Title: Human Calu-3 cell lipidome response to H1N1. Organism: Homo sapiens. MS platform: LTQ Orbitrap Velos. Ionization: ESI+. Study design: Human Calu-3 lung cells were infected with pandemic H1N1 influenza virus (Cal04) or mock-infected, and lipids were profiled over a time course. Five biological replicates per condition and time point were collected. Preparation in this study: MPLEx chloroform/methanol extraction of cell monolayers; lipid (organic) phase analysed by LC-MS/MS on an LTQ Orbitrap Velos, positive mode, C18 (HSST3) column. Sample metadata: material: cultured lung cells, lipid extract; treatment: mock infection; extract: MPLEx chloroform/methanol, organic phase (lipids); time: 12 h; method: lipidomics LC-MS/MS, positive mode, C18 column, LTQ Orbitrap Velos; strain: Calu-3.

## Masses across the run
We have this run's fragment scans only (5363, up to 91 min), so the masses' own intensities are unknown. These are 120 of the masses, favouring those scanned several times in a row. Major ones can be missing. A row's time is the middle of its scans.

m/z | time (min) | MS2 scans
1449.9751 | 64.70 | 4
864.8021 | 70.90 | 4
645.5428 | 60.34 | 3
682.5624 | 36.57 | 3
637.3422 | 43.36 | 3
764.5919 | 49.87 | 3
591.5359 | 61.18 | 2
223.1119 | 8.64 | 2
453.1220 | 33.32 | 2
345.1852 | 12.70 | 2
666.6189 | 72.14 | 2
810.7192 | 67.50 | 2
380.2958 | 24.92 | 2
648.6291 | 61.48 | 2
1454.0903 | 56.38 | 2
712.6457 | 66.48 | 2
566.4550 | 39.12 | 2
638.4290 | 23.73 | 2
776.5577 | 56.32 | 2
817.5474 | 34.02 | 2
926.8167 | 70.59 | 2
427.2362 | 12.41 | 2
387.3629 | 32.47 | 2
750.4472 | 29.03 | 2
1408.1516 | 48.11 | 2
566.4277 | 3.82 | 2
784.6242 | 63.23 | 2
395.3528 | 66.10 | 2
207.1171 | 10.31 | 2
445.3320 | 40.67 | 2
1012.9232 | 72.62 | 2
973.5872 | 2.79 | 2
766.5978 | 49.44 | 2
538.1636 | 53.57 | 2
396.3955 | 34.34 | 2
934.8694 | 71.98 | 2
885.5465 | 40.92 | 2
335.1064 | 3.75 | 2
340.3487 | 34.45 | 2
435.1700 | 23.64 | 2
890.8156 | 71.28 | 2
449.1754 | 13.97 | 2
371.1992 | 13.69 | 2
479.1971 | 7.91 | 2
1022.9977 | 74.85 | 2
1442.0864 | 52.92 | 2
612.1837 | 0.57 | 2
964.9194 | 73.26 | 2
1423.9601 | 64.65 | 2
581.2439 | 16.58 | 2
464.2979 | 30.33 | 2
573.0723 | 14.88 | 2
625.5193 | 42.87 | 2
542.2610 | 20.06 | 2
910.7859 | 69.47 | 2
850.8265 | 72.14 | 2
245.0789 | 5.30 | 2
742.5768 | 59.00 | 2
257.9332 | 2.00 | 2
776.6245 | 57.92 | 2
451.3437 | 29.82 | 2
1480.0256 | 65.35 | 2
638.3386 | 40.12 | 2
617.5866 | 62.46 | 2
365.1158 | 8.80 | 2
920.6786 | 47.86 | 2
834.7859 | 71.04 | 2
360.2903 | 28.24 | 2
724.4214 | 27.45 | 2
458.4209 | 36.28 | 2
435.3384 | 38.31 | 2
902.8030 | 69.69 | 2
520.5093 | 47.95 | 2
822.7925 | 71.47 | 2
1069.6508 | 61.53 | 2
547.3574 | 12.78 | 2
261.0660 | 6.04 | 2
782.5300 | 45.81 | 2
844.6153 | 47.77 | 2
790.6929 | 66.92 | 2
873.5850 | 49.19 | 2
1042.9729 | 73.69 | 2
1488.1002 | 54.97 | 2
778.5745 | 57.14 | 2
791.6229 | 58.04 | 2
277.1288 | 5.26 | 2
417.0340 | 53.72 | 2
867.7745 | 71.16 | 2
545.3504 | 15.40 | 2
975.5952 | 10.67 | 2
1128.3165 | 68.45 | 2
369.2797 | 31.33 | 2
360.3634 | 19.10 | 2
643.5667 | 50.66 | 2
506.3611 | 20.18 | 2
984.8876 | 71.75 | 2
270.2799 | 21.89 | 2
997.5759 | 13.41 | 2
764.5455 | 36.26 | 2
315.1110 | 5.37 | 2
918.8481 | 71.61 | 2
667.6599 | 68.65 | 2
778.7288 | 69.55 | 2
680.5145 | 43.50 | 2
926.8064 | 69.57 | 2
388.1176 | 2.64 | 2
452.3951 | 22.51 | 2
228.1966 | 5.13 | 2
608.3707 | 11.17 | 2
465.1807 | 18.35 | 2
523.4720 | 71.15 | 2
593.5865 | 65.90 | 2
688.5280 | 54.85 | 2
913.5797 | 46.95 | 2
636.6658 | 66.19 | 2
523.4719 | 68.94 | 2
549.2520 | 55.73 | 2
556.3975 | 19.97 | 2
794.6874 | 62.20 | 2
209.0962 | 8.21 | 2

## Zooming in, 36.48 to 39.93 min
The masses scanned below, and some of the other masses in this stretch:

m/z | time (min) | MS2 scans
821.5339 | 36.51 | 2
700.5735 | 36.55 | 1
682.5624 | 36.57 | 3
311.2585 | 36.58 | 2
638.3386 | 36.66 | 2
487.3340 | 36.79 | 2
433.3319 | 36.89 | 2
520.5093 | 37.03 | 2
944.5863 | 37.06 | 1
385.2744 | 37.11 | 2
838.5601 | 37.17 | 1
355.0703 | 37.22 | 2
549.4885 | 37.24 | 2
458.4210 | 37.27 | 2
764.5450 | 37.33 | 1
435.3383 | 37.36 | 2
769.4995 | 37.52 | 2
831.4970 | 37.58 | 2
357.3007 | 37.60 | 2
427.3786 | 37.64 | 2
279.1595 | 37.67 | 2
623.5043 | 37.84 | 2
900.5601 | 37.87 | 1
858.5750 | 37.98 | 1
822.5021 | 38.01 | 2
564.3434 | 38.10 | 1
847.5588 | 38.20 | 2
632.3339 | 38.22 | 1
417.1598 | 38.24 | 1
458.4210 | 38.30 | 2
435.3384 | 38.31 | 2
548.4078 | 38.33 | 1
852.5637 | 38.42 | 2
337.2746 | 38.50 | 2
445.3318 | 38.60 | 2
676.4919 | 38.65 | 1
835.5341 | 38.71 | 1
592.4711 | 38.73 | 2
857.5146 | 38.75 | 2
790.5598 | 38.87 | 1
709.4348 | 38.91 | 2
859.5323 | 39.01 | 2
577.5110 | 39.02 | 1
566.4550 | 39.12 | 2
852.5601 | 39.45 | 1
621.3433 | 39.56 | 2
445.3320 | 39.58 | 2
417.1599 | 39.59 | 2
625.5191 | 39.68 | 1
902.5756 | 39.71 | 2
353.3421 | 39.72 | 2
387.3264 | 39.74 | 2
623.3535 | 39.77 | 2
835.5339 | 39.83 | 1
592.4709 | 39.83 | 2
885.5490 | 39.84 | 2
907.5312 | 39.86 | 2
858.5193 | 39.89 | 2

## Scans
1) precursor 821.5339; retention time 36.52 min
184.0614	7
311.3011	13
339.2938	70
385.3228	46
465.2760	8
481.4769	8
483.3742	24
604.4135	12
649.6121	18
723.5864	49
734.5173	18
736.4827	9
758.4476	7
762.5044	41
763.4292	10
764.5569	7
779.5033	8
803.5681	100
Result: Tentative composition C46H78O10P+. A better scan would help confirm this. Much of the strong signal is not assigned to this ion.

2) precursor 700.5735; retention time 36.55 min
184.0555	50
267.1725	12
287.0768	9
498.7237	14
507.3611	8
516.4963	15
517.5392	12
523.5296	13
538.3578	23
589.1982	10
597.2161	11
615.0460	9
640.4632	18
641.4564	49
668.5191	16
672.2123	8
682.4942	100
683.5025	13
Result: Tentative composition C40H78NO8+. Much of the strong signal is not assigned to this ion.

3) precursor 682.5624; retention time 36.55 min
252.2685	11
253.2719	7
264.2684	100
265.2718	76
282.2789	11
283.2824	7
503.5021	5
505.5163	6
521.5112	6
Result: Likely the lipid HexCer 34:1;O2 (C40H77NO8, [M+H-H2O]+). A better scan would help confirm this.
Peak assignments: 252.2685 C17H34N+; 264.2684 C18H34N+; 282.2789 C18H36NO+

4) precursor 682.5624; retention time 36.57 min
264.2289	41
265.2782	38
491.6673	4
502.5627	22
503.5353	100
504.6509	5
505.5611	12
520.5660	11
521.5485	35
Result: Reads as inorganic or metal-containing ion.

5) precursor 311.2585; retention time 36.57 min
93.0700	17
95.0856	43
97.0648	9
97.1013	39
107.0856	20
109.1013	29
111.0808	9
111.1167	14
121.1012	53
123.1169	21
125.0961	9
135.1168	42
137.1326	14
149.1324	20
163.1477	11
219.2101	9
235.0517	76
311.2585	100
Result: Ion formula C19H35O3+; adduct and structure open.
Peak assignments: 93.0700 C7H9+; 95.0856 C7H11+; 97.0648 C6H9O+; 97.1013 C7H13+; 107.0856 C8H11+; 109.1013 C8H13+; 111.0808 C7H11O+; 111.1167 C8H15+; 121.1012 C9H13+; 123.1169 C9H15+; 125.0961 C8H13O+; 135.1168 C10H15+; 137.1326 C10H17+; 149.1324 C11H17+; 163.1477 C12H19+; 219.2101 C16H27+ loss of C3H8O3; 311.2585 C19H35O3+ (precursor)

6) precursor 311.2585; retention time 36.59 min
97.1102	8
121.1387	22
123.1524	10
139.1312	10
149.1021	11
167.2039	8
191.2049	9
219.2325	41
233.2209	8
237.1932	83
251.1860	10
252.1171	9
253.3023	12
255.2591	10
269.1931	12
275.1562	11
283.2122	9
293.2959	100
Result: Tentative composition C19H35O3+.

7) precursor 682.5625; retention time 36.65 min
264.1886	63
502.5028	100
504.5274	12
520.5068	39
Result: Tentative composition C40H76NO7+.
Peak assignments: 264.1886 C20H24+•; 520.5068 C34H66NO2+

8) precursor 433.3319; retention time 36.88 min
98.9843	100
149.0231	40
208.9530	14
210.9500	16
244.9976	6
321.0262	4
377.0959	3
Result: Tentative composition C27H45O4+. This ion alone may not settle the call. Much of the strong signal is not assigned to this ion.

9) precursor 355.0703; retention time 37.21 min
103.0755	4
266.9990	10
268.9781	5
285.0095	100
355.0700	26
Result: Reads as siloxane background ion.

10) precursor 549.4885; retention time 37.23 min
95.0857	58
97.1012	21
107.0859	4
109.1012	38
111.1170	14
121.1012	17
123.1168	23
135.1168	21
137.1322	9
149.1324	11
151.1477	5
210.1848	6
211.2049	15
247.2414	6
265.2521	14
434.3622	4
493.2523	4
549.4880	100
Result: C35H65O4+; most likely C35H66O5 as [M+H-H2O]+. No structure assigned. Likely class: Glycerolipids.
Peak assignments: 95.0857 C7H11+; 97.1012 C7H13+; 107.0859 C8H11+; 109.1012 C8H13+; 111.1170 C8H15+; 121.1012 C9H13+; 123.1168 C9H15+; 135.1168 C10H15+; 137.1322 C10H17+; 149.1324 C11H17+; 151.1477 C11H19+; 211.2049 C14H27O+; 247.2414 C18H31+; 265.2521 C18H33O+; 549.4880 C35H65O4+ (precursor)

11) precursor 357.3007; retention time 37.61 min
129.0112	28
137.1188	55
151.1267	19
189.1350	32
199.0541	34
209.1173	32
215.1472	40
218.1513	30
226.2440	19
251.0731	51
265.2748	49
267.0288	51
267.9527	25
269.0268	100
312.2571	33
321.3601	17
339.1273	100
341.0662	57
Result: Tentative composition C21H41O4+. A better scan would help confirm this.

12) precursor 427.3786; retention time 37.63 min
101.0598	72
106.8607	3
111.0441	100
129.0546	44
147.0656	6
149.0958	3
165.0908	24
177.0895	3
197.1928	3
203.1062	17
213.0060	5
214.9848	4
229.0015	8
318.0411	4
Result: C26H51O4+; most likely C26H50O4 as [M+H]+. No structure assigned. Likely class: Fatty Acyls.
Peak assignments: 101.0598 C5H9O2+; 111.0441 C6H7O2+; 129.0546 C6H9O3+; 147.0656 C6H11O4+; 165.0908 C10H13O2+
Ranked candidates for C26H50O4 [M+H]+: bis(8-methylnonyl) hexanedioate, CC(C)CCCCCCCOC(=O)CCCCC(=O)OCCCCCCCC(C)C, p=0.21; didecyl hexanedioate, CCCCCCCCCCOC(=O)CCCCC(=O)OCCCCCCCCCC, p=0.08; bis(5-methyl-2-propan-2-ylhexyl) hexanedioate, CC(C)CCC(COC(=O)CCCCC(=O)OCC(CCC(C)C)C(C)C)C(C)C, p=0.03; none of these, p=0.68

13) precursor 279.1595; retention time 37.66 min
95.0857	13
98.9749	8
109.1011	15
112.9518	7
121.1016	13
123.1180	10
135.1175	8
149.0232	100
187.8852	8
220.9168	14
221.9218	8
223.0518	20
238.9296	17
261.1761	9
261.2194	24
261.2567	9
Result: C16H23O4+; most likely C16H22O4 as [M+H]+. No structure assigned.
Peak assignments: 95.0857 C7H11+; 109.1011 C8H13+; 121.1016 C9H13+; 135.1175 C10H15+; 149.0232 C8H5O3+

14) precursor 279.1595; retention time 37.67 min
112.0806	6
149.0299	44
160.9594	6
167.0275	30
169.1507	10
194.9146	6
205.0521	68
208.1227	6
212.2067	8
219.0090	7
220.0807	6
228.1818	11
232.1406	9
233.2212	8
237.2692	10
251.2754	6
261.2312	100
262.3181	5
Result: Ion formula C16H23O4+; adduct and structure open. A better scan would help confirm this. Much of the strong signal is not assigned to this ion.

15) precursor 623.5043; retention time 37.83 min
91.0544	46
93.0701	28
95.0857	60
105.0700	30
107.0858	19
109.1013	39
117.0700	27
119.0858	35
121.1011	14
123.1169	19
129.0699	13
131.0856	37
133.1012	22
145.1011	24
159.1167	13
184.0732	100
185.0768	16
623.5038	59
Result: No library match. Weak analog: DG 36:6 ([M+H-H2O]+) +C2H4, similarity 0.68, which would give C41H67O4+. Candidate ion formulas, none certain: C41H67O4+ 0.82. Under C41H67O4+: fragments: 159.1167 C12H15+, 145.1011 C11H13+, 133.1012 C10H13+, 131.0856 C10H11+, 129.0699 C10H9+, 123.1169 C9H15+, 121.1011 C9H13+, 119.0858 C9H11+, 117.0700 C9H9+, 109.1013 C8H13+, 107.0858 C8H11+, 105.0700 C8H9+, 95.0857 C7H11+, 93.0701 C7H9+, 91.0544 C7H7+.

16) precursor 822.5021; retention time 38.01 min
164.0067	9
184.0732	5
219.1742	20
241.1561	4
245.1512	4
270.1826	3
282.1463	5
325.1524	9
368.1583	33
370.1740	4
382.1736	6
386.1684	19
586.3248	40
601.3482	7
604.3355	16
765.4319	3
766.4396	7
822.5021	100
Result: C48H69N3NaO7+; most likely C48H69N3O7 as [M+Na]+. No structure assigned.
Peak assignments: 164.0067 C4H3N3NaO3+; 219.1742 C15H23O+; 241.1561 C15H22NaO+; 245.1512 C14H22NaO2+; 325.1524 C17H22N2NaO3+; 368.1583 C18H23N3NaO4+; 370.1740 C18H25N3NaO4+; 382.1736 C19H25N3NaO4+; 386.1684 C18H25N3NaO5+; 586.3248 C33H45N3NaO5+; 601.3482 C36H50NaO6+; 766.4396 C44H61N3NaO7+ loss of C4H8; 822.5021 C48H69N3NaO7+ (precursor)
Ranked candidates for C48H69N3O7 [M+Na]+: CC(C)(C)c1cc(Cn2c(=O)n(Cc3cc(C(C)(C)C)c(O)c(C(C)(C)C)c3)c(=O)n(Cc3cc(C(C)(C)C)c(O)c(C(C)(C)CO)c3)c2=O)cc(C(C)(C)C)c1O (in silico), p=0.07; CC(C)(C)c1cc(Cn2c(=O)n(Cc3cc(C(C)(C)C)c(O)c(C(C)(C)C)c3)c(=O)n(C(O)c3cc(C(C)(C)C)c(O)c(C(C)(C)C)c3)c2=O)cc(C(C)(C)C)c1O (in silico), p=0.04; CC(C)(C)c1cc(Cn2c(=O)n(Cc3cc(C(C)(C)C)c(O)c(C(C)(C)C)c3)c(=O)n(Cc3cc(C(C)(C)C)c(O)c(C(C)(C)C)c3O)c2=O)cc(C(C)(C)C)c1O (in silico), p=0.04; none of these, p=0.85

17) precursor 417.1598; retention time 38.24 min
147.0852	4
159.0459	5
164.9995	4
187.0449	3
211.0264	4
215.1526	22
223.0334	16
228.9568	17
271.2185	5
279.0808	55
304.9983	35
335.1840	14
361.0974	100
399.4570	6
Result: Tentative composition C19H31O6P2+. A better scan would help confirm this.

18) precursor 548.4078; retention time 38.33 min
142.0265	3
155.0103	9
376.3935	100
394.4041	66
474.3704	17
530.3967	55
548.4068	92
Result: Level 3: related to LPE O-18:2, with +C6H12 (+84.0939 Da). So [M+H]+ of C29H58NO6P. Reads as C6H12 more (longer chain). The link is tentative.
Peak assignments: 142.0265 C2H9NO4P+; 155.0103 C3H8O5P+; 376.3935 C26H50N+; 394.4041 C26H52NO+; 474.3704 C26H53NO4P+ loss of C3H6O2; 530.3967 C29H57NO5P+ loss of H2O; 548.4068 C29H59NO6P+ (precursor)

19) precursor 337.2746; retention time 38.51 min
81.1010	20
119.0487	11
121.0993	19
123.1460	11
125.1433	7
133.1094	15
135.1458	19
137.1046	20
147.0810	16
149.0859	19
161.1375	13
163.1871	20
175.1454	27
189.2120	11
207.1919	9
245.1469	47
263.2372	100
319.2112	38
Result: Ion formula C21H37O3+; adduct and structure open.

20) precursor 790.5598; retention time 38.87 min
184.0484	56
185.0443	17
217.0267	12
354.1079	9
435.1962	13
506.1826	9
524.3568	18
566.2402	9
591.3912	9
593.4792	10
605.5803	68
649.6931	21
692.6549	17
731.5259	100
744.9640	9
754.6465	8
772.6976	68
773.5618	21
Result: Tentative composition C42H81NO10P+.
Peak assignments: 185.0443 C8H9O5+; 217.0267 C8H10O5P+; 524.3568 C29H50NO7+; 593.4792 C36H65O6+; 731.5259 C40H76O9P+ loss of C2H5NO

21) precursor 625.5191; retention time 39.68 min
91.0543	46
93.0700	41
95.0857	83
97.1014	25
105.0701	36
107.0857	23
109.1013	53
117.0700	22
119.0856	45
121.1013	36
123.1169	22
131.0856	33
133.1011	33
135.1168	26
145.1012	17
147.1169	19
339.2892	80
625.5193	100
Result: C41H69O4+; most likely C41H70O5 as [M+H-H2O]+. No structure assigned. Likely class: Glycerolipids.
Peak assignments: 91.0543 C7H7+; 93.0700 C7H9+; 95.0857 C7H11+; 97.1014 C7H13+; 105.0701 C8H9+; 107.0857 C8H11+; 109.1013 C8H13+; 117.0700 C9H9+; 119.0856 C9H11+; 121.1013 C9H13+; 123.1169 C9H15+; 131.0856 C10H11+; 133.1011 C10H13+; 135.1168 C10H15+; 145.1012 C11H13+; 147.1169 C11H15+; 339.2892 C21H39O3+; 625.5193 C41H69O4+ (precursor)

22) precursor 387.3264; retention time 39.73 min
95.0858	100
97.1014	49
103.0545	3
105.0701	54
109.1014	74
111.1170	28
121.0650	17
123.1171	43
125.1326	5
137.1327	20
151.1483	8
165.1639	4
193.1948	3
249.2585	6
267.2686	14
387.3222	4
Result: Ion formula C26H43O2+; adduct and structure open.
Peak assignments: 95.0858 C7H11+; 97.1014 C7H13+; 105.0701 C8H9+; 109.1014 C8H13+; 111.1170 C8H15+; 121.0650 C8H9O+; 123.1171 C9H15+; 125.1326 C9H17+; 137.1327 C10H17+; 151.1483 C11H19+; 249.2585 C18H33+; 267.2686 C18H35O+; 387.3222 C26H43O2+ (precursor)
Ranked candidates for C26H42O2 [M+H]+: 2-phenylethenyl octadecanoate, CCCCCCCCCCCCCCCCCC(=O)OC=Cc1ccccc1, p=0.39; 1-Phenyl-1,3-eicosanedione, CCCCCCCCCCCCCCCCCC(=O)CC(=O)c1ccccc1, p=0.13; (4-ethenylphenyl) octadecanoate, C=Cc1ccc(OC(=O)CCCCCCCCCCCCCCCCC)cc1, p=0.07; none of these, p=0.41

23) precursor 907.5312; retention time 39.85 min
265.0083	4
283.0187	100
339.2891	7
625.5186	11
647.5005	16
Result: C47H81NaO13P+; most likely C47H81O13P as [M+Na]+. No structure assigned. Likely class: Glycerophospholipids.
Peak assignments: 265.0083 C6H11NaO8P+; 283.0187 C6H13NaO9P+; 339.2891 C21H39O3+

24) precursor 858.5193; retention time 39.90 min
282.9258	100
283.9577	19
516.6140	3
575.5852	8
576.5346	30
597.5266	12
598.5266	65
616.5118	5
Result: Tentative composition C43H79NaO13P+. What was isolated is the M+1 isotope of that ion.

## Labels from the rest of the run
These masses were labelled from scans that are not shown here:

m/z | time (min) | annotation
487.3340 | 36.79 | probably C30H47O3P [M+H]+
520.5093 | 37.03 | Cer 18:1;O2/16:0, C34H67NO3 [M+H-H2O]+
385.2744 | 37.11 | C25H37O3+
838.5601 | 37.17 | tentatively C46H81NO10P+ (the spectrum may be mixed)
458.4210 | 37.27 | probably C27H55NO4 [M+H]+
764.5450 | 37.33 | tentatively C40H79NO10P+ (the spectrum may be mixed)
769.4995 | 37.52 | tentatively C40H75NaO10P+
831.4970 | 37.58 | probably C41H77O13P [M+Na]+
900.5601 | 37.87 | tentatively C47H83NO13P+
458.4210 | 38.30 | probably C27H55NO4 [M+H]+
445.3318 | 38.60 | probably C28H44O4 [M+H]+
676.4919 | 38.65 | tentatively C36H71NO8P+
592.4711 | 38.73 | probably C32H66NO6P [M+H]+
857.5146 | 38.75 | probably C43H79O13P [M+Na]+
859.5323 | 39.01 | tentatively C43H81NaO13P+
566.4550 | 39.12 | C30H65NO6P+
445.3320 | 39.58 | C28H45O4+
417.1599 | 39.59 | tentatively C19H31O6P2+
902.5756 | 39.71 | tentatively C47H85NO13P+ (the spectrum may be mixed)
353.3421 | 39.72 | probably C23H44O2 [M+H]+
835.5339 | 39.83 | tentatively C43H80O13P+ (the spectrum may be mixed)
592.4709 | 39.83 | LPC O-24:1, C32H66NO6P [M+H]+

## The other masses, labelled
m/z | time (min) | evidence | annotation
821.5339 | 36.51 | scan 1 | tentatively C46H78O10P+ (the spectrum may be mixed)
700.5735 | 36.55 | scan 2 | tentatively C40H78NO8+ (the spectrum may be mixed)
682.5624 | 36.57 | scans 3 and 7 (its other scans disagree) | likely HexCer 34:1;O2, C40H77NO8 [M+H-H2O]+
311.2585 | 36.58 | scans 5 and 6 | C19H35O3+
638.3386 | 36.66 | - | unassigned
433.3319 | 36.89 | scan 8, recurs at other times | tentatively C27H45O4+ (the spectrum may be mixed) (perhaps background, or a peak's tail)
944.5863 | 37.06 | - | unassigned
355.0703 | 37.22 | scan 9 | probably a siloxane background ion
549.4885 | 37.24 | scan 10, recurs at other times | probably C35H66O5 [M+H-H2O]+ (perhaps background, or a peak's tail)
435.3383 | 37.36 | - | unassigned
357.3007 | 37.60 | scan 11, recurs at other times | tentatively C21H41O4+ (perhaps background, or a peak's tail)
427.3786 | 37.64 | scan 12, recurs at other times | probably C26H50O4 [M+H]+ (perhaps background, or a peak's tail)
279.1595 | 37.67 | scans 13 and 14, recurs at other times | probably C16H22O4 [M+H]+ (perhaps background, or a peak's tail)
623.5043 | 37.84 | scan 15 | unassigned
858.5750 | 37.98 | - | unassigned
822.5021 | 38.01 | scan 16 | probably C48H69N3O7 [M+Na]+
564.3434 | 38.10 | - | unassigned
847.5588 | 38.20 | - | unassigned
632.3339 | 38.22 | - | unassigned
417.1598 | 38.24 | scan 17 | tentatively C19H31O6P2+
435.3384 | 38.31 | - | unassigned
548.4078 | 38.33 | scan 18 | probably C29H58NO6P [M+H]+
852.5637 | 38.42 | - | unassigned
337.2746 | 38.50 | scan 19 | probably C21H37O3+
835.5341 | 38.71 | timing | probably [M+H]+ of the molecule that gives 857.5146 (C43H79O13P)
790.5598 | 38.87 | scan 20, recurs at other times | tentatively C42H81NO10P+ (perhaps background, or a peak's tail)
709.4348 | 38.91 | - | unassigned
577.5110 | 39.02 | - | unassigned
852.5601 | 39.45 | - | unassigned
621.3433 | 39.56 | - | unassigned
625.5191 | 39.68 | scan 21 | probably C41H70O5 [M+H-H2O]+
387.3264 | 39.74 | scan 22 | C26H43O2+
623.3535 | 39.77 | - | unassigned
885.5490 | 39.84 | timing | probably [M+H]+ of the molecule that gives 907.5312 (C47H81O13P)
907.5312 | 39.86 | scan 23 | probably C47H81O13P [M+Na]+
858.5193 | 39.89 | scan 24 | perhaps an isotope peak of C43H79NaO13P+

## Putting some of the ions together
- At 38.75 min, 2 masses probably come from one molecule, C43H79O13P: 857.5146 [M+Na]+ and 835.5341 [M+H]+.
- At 39.86 min, 2 masses probably come from one molecule, C47H81O13P: 907.5312 [M+Na]+ and 885.5490 [M+H]+.